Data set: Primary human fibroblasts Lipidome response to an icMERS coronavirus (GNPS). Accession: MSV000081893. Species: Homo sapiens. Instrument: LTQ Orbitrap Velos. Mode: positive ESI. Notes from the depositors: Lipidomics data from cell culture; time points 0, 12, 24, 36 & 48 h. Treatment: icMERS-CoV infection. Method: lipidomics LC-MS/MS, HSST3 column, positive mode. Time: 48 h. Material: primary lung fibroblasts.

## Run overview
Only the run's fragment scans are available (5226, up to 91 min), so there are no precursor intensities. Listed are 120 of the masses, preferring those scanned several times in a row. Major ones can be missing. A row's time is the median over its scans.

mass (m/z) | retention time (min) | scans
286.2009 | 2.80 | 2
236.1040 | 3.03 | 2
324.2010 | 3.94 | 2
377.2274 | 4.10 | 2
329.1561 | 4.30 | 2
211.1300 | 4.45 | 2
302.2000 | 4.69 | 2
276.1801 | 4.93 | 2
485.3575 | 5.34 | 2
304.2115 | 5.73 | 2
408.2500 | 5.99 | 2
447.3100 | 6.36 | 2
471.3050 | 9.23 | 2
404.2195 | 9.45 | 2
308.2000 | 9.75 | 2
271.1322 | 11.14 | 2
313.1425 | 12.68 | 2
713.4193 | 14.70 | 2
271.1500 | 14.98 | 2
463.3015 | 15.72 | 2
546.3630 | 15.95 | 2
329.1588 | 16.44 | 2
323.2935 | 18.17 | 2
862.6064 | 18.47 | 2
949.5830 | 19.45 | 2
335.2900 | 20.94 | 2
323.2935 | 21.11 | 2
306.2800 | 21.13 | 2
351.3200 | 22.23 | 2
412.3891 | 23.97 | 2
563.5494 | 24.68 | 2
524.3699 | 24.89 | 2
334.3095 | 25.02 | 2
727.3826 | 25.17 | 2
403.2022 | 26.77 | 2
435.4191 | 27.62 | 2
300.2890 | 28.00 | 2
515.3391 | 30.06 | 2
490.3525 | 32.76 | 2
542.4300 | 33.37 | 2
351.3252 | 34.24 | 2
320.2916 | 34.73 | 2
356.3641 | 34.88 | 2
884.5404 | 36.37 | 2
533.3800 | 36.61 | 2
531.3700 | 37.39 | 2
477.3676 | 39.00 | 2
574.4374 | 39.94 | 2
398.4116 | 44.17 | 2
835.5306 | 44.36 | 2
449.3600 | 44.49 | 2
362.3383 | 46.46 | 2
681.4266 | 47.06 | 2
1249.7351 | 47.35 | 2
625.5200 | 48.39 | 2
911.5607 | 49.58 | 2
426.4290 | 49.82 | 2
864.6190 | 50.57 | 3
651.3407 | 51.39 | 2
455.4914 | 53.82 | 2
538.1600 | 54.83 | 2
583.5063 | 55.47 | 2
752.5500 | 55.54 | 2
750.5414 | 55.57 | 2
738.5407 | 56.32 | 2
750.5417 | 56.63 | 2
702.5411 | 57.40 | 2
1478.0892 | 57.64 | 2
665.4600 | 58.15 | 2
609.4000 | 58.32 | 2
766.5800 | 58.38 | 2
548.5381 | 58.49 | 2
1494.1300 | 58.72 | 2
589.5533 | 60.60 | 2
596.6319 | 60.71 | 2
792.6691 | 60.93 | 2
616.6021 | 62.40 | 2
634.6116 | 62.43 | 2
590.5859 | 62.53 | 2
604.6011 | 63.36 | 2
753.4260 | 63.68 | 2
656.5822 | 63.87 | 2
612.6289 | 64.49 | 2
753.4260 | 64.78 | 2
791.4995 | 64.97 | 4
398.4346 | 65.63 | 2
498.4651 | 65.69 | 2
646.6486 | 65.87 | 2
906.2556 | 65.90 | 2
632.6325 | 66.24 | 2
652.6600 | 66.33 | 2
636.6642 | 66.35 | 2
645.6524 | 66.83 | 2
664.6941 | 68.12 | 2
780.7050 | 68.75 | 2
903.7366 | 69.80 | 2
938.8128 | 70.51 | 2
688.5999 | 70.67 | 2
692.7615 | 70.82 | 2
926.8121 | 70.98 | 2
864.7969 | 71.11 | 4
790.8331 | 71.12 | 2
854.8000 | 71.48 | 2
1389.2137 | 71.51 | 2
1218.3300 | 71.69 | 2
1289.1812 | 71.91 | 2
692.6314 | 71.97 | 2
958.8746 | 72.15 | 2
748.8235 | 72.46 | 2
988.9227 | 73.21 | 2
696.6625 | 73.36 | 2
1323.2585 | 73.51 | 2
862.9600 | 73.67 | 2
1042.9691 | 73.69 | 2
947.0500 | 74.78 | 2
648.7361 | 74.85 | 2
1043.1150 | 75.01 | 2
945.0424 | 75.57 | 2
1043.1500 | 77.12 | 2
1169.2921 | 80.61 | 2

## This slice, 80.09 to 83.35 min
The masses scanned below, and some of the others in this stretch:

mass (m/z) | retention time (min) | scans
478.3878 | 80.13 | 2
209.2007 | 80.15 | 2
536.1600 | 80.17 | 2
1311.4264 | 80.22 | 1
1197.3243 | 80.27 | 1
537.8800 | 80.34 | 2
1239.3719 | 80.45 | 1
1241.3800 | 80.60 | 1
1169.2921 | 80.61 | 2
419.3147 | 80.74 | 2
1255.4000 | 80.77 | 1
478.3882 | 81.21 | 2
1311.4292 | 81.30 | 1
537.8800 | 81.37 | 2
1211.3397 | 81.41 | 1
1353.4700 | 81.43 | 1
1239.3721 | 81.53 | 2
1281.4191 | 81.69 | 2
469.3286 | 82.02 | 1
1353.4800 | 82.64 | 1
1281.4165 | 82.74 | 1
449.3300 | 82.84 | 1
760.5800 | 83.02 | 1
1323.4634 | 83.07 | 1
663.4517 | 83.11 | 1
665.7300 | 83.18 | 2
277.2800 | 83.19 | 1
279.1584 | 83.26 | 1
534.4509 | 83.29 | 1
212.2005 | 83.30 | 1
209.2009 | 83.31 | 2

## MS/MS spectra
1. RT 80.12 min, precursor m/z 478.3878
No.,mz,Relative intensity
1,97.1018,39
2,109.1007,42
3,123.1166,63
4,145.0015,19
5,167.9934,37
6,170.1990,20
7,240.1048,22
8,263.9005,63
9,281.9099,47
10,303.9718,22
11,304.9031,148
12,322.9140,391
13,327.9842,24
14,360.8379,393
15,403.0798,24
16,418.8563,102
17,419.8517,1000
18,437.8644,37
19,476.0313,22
Ion formula probably C29H52NO4+. This scan alone may not settle the call. Much of the strong signal is not assigned to this ion.

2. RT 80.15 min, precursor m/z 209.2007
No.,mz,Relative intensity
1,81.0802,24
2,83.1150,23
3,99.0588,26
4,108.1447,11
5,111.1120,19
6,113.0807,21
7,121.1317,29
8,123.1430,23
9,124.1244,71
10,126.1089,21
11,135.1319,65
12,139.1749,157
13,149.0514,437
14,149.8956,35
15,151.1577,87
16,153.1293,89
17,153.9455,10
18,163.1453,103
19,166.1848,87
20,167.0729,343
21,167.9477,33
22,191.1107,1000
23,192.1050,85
The ion is C13H25N2+. This scan alone may not settle the call. Much of the strong signal is not assigned to this ion.

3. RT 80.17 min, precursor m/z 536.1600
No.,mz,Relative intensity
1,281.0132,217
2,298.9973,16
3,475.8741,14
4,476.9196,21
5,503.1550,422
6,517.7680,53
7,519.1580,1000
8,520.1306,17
Reads as siloxane background ion. This scan alone may not settle the call. (p = 0.93)

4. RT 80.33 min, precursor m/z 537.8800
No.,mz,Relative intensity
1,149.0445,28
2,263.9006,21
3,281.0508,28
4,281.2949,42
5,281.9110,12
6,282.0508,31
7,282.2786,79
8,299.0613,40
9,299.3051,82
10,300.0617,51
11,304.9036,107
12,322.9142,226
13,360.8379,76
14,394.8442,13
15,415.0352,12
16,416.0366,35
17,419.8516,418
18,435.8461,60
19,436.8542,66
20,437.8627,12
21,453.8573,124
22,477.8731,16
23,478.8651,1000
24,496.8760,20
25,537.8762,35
Reads as inorganic or metal-containing ion. (p = 0.80)

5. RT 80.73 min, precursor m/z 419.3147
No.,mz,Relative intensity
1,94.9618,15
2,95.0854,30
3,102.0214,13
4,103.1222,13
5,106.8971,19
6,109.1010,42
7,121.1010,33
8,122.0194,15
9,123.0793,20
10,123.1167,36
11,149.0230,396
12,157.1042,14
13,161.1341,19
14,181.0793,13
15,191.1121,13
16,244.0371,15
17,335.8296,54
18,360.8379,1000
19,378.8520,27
C26H43O4+; most likely C26H42O4 as [M+H]+. No structure assigned. Much of the strong signal is not assigned to this ion.

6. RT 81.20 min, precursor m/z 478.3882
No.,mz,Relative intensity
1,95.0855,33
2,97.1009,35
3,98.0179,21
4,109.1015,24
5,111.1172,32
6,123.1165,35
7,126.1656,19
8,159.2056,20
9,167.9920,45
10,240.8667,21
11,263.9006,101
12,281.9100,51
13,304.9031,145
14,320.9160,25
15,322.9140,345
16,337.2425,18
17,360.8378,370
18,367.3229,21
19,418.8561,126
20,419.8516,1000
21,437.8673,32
Ion formula probably C29H52NO4+. This scan alone may not settle the call. Much of the strong signal is not assigned to this ion.

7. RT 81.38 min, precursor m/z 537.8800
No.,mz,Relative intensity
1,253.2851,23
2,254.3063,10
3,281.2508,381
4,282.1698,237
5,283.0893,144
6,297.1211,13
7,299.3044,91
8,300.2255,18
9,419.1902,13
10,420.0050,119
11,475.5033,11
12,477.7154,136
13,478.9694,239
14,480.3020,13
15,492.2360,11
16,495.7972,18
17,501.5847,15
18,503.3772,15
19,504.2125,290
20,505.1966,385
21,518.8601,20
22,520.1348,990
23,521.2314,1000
Reads as inorganic or metal-containing ion. This scan alone may not settle the call. (p = 0.78)

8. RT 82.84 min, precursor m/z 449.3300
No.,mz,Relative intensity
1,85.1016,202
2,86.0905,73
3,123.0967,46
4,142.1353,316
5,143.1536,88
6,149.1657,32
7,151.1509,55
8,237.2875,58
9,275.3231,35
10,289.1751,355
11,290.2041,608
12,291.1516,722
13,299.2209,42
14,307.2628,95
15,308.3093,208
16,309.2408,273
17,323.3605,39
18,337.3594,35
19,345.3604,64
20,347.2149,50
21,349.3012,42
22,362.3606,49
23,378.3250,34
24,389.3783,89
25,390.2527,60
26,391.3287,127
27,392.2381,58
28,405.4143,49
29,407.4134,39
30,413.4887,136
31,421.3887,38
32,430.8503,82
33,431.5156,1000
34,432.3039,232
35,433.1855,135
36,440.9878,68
Precursor loses NH3 to 432.3039. Fragments with one fitting formula: 143.1536 C8H19N2+, 85.1016 C6H13+.

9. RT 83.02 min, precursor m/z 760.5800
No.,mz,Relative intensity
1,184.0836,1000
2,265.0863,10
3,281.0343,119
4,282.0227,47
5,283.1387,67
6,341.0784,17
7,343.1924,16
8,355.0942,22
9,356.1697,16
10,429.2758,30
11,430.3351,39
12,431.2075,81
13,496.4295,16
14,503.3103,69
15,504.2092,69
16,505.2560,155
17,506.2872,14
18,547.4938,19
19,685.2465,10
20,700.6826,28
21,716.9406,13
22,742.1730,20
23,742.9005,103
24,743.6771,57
Ion formula probably C42H83NO8P+. This scan alone may not settle the call. Much of the strong signal is not assigned to this ion.

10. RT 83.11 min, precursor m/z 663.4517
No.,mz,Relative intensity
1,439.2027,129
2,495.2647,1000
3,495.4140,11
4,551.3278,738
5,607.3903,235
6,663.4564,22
Likely Tris(2,4-di-tert-butylphenyl)phosphate, CC(C)(C)c1ccc(OP(=O)(Oc2ccc(C(C)(C)C)cc2C(C)(C)C)Oc2ccc(C(C)(C)C)cc2C(C)(C)C)c(C(C)(C)C)c1 or a close isomer (C42H63O4P, [M+H]+). (p = 0.75).
Fragment ions:
  663.4564 C42H64O4P+ (precursor)
  607.3903 C38H56O4P+ loss of C4H8
  551.3278 C34H48O4P+
  495.2647 C30H40O4P+
  439.2027 C26H32O4P+
Structure candidates for C42H63O4P [M+H]+, most likely first:
  Tris(2,4-di-tert-butylphenyl)phosphate, CC(C)(C)c1ccc(OP(=O)(Oc2ccc(C(C)(C)C)cc2C(C)(C)C)Oc2ccc(C(C)(C)C)cc2C(C)(C)C)c(C(C)(C)C)c1 (0.49)
  tris(3,5-ditert-butylphenyl) phosphate, CC(C)(C)c1cc(OP(=O)(Oc2cc(C(C)(C)C)cc(C(C)(C)C)c2)Oc2cc(C(C)(C)C)cc(C(C)(C)C)c2)cc(C(C)(C)C)c1 (0.04)
  something else (0.47)

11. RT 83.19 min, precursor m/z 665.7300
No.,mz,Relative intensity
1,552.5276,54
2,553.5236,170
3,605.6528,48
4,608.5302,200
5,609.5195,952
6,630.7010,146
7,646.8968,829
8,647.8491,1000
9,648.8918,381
Reads as inorganic or metal-containing ion. (p = 0.80)

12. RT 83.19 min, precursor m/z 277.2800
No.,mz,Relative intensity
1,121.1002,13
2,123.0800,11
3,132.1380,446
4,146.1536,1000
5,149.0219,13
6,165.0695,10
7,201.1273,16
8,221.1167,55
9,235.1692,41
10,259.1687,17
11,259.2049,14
Unknown.

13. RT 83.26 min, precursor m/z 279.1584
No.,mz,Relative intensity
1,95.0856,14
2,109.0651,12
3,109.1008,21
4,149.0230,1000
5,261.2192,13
Tentatively Dibutyl phthalate, CCCCOC(=O)c1ccccc1C(=O)OCCCC or a related isomer (C16H22O4, [M+H]+). (p = 0.52).
Fragment ions:
  149.0230 C8H5O3+

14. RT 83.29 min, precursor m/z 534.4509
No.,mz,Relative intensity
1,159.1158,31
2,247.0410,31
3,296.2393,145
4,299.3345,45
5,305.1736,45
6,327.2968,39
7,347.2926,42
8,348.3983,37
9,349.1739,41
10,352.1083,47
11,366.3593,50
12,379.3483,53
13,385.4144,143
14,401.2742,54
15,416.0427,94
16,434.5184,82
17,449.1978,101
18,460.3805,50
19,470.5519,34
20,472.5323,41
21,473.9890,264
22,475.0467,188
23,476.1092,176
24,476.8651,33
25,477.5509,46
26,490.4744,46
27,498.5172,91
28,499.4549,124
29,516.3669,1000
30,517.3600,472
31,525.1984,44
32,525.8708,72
Ion formula probably C33H60NO4+. This scan alone may not settle the call.

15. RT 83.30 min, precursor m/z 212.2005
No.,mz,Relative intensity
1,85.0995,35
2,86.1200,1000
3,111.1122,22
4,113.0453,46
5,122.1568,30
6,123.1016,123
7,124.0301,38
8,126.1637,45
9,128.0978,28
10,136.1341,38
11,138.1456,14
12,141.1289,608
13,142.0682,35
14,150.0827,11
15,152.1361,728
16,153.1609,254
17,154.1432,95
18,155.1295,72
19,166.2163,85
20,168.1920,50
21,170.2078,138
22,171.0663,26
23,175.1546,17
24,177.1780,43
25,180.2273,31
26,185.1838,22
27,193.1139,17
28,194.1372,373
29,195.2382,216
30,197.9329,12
Ion formula probably C13H26NO+. This scan alone may not settle the call. Much of the strong signal is not assigned to this ion.

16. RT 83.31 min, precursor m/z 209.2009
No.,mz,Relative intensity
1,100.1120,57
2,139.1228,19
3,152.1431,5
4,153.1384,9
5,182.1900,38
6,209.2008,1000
C13H25N2+; most likely C13H24N2 as [M+H]+. No structure assigned. (p = 0.82).
Fragment ions:
  209.2008 C13H25N2+ (precursor)
  182.1900 C12H24N+ loss of HCN
  153.1384 C9H17N2+ loss of C4H8
  152.1431 C10H18N+ loss of C3H7N
  139.1228 C8H15N2+ loss of C5H10
  100.1120 C6H14N+

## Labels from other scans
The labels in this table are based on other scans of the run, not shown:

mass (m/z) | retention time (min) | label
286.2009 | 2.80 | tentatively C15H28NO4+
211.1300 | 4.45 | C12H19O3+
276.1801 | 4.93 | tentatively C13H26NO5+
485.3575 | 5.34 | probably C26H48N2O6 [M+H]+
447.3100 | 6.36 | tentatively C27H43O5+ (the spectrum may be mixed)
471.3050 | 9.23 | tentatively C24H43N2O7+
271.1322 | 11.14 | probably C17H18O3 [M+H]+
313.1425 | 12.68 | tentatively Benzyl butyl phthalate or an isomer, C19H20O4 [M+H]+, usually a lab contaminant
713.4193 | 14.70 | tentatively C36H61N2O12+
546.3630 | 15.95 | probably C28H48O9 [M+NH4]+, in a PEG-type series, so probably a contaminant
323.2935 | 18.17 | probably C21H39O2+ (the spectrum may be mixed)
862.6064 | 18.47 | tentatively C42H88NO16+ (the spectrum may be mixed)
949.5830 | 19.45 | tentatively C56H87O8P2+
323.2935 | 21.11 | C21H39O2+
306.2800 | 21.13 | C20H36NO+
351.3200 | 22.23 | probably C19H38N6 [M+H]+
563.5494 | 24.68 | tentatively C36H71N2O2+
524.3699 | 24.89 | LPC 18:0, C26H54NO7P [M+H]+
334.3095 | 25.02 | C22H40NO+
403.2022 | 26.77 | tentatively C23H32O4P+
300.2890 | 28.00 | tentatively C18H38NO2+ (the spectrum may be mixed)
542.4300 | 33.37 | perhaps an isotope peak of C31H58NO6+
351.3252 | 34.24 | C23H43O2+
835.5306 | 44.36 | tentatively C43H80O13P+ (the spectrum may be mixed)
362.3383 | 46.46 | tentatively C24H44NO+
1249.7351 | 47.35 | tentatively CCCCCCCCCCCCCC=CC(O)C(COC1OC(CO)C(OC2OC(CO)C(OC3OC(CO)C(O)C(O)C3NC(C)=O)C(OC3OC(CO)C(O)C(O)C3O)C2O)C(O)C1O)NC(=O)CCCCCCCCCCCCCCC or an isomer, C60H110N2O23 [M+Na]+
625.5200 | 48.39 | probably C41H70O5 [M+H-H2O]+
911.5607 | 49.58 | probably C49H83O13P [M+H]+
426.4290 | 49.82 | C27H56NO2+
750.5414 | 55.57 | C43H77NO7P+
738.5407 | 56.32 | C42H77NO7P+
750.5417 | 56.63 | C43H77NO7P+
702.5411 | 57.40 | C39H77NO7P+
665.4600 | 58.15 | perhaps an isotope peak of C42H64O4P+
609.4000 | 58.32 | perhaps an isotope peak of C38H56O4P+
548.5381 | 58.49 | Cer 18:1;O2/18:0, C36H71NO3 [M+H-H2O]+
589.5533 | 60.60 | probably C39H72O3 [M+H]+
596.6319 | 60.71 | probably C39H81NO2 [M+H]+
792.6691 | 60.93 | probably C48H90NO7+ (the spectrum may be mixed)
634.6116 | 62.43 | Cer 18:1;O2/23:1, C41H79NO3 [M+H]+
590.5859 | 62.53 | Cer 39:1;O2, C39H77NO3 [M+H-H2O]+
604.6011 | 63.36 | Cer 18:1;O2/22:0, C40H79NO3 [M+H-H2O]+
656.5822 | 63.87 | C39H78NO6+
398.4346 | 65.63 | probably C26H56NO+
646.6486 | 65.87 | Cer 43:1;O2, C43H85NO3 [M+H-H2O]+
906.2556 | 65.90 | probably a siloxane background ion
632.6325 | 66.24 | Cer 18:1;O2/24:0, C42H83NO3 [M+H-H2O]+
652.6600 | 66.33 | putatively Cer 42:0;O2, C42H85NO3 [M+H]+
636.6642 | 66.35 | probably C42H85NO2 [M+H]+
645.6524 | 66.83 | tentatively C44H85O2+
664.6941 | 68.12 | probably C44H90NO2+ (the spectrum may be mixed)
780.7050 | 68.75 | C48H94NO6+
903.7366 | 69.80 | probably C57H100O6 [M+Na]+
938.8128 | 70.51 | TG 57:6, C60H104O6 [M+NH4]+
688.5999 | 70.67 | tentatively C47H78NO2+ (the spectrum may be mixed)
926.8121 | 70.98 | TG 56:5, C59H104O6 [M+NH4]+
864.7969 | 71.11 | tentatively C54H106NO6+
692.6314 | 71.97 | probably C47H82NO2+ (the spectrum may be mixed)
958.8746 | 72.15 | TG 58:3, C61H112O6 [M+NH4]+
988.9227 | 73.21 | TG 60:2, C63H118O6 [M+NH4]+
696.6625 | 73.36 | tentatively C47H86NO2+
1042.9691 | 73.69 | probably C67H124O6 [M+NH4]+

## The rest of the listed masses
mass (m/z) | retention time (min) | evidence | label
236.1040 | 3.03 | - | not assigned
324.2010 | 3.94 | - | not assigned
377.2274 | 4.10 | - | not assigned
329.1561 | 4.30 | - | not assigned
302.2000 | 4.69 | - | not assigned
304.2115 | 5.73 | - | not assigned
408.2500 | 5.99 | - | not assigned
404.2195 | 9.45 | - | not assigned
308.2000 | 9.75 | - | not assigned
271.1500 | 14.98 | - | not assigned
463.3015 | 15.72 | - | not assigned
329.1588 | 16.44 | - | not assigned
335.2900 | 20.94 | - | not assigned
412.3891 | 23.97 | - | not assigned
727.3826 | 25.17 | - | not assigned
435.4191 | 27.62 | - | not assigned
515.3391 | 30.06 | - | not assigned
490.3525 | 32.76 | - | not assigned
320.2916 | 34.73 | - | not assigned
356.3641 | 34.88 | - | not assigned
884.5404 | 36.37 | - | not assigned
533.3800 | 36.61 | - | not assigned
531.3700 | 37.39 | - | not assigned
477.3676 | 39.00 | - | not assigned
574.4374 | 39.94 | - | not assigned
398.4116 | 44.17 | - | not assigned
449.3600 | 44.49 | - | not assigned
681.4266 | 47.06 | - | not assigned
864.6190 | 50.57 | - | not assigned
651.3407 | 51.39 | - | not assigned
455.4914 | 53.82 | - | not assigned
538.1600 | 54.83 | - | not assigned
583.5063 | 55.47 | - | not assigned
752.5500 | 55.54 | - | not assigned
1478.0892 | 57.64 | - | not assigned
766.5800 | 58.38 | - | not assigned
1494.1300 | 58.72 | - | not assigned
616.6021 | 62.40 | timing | probably [M+H-H2O]+ of the molecule that gives 634.6116 (Cer 18:1;O2/23:1)
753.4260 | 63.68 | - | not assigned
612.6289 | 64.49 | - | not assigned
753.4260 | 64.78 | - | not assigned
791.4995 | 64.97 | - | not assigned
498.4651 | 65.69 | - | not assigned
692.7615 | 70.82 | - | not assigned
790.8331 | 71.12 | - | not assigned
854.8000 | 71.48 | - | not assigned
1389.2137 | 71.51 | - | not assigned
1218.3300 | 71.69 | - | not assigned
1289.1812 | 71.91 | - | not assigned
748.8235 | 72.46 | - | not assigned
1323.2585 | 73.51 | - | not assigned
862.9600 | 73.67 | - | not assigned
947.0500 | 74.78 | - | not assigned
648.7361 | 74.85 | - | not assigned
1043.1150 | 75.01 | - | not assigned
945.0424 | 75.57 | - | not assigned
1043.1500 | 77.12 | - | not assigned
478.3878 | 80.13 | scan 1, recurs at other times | tentatively C29H52NO4+ (the spectrum may be mixed) (perhaps background, or a peak's tail)
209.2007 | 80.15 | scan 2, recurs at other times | probably C13H25N2+ (the spectrum may be mixed) (perhaps background, or a peak's tail)
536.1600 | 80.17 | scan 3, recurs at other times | probably a siloxane background ion (perhaps background, or a peak's tail)
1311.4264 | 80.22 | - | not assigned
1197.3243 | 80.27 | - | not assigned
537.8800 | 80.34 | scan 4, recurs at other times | probably an inorganic or metal-containing ion (perhaps background, or a peak's tail)
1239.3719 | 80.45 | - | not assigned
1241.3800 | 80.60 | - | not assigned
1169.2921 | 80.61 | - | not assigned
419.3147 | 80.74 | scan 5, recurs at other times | probably C26H42O4 [M+H]+ (the spectrum may be mixed) (perhaps background, or a peak's tail)
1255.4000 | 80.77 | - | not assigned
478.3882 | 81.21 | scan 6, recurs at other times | tentatively C29H52NO4+ (the spectrum may be mixed) (perhaps background, or a peak's tail)
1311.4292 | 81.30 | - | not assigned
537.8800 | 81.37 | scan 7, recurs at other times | probably an inorganic or metal-containing ion (perhaps background, or a peak's tail)
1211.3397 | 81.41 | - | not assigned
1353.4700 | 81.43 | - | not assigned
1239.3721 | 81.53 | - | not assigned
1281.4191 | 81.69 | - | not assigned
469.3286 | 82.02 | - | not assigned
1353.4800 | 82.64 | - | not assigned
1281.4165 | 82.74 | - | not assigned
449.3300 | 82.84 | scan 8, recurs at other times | not assigned (perhaps background, or a peak's tail)
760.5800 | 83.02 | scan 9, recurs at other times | tentatively C42H83NO8P+ (the spectrum may be mixed) (perhaps background, or a peak's tail)
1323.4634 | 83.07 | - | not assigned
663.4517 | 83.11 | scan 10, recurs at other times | likely Tris(2,4-di-tert-butylphenyl)phosphate or an isomer, C42H63O4P [M+H]+, usually a lab contaminant (perhaps background, or a peak's tail)
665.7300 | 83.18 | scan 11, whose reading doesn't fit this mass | not assigned
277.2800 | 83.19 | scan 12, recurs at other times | not assigned (perhaps background, or a peak's tail)
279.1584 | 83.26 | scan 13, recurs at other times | tentatively Dibutyl phthalate or an isomer, C16H22O4 [M+H]+, usually a lab contaminant (perhaps background, or a peak's tail)
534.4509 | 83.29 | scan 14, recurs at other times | tentatively C33H60NO4+ (perhaps background, or a peak's tail)
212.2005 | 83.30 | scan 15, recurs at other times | tentatively C13H26NO+ (the spectrum may be mixed) (perhaps background, or a peak's tail)
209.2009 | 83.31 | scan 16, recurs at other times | probably C13H24N2 [M+H]+ (perhaps background, or a peak's tail)

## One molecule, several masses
- At 62.43 min, 2 masses probably come from one molecule, Cer 18:1;O2/23:1 (C41H79NO3): 634.6116 [M+H]+ and 616.6021 [M+H-H2O]+.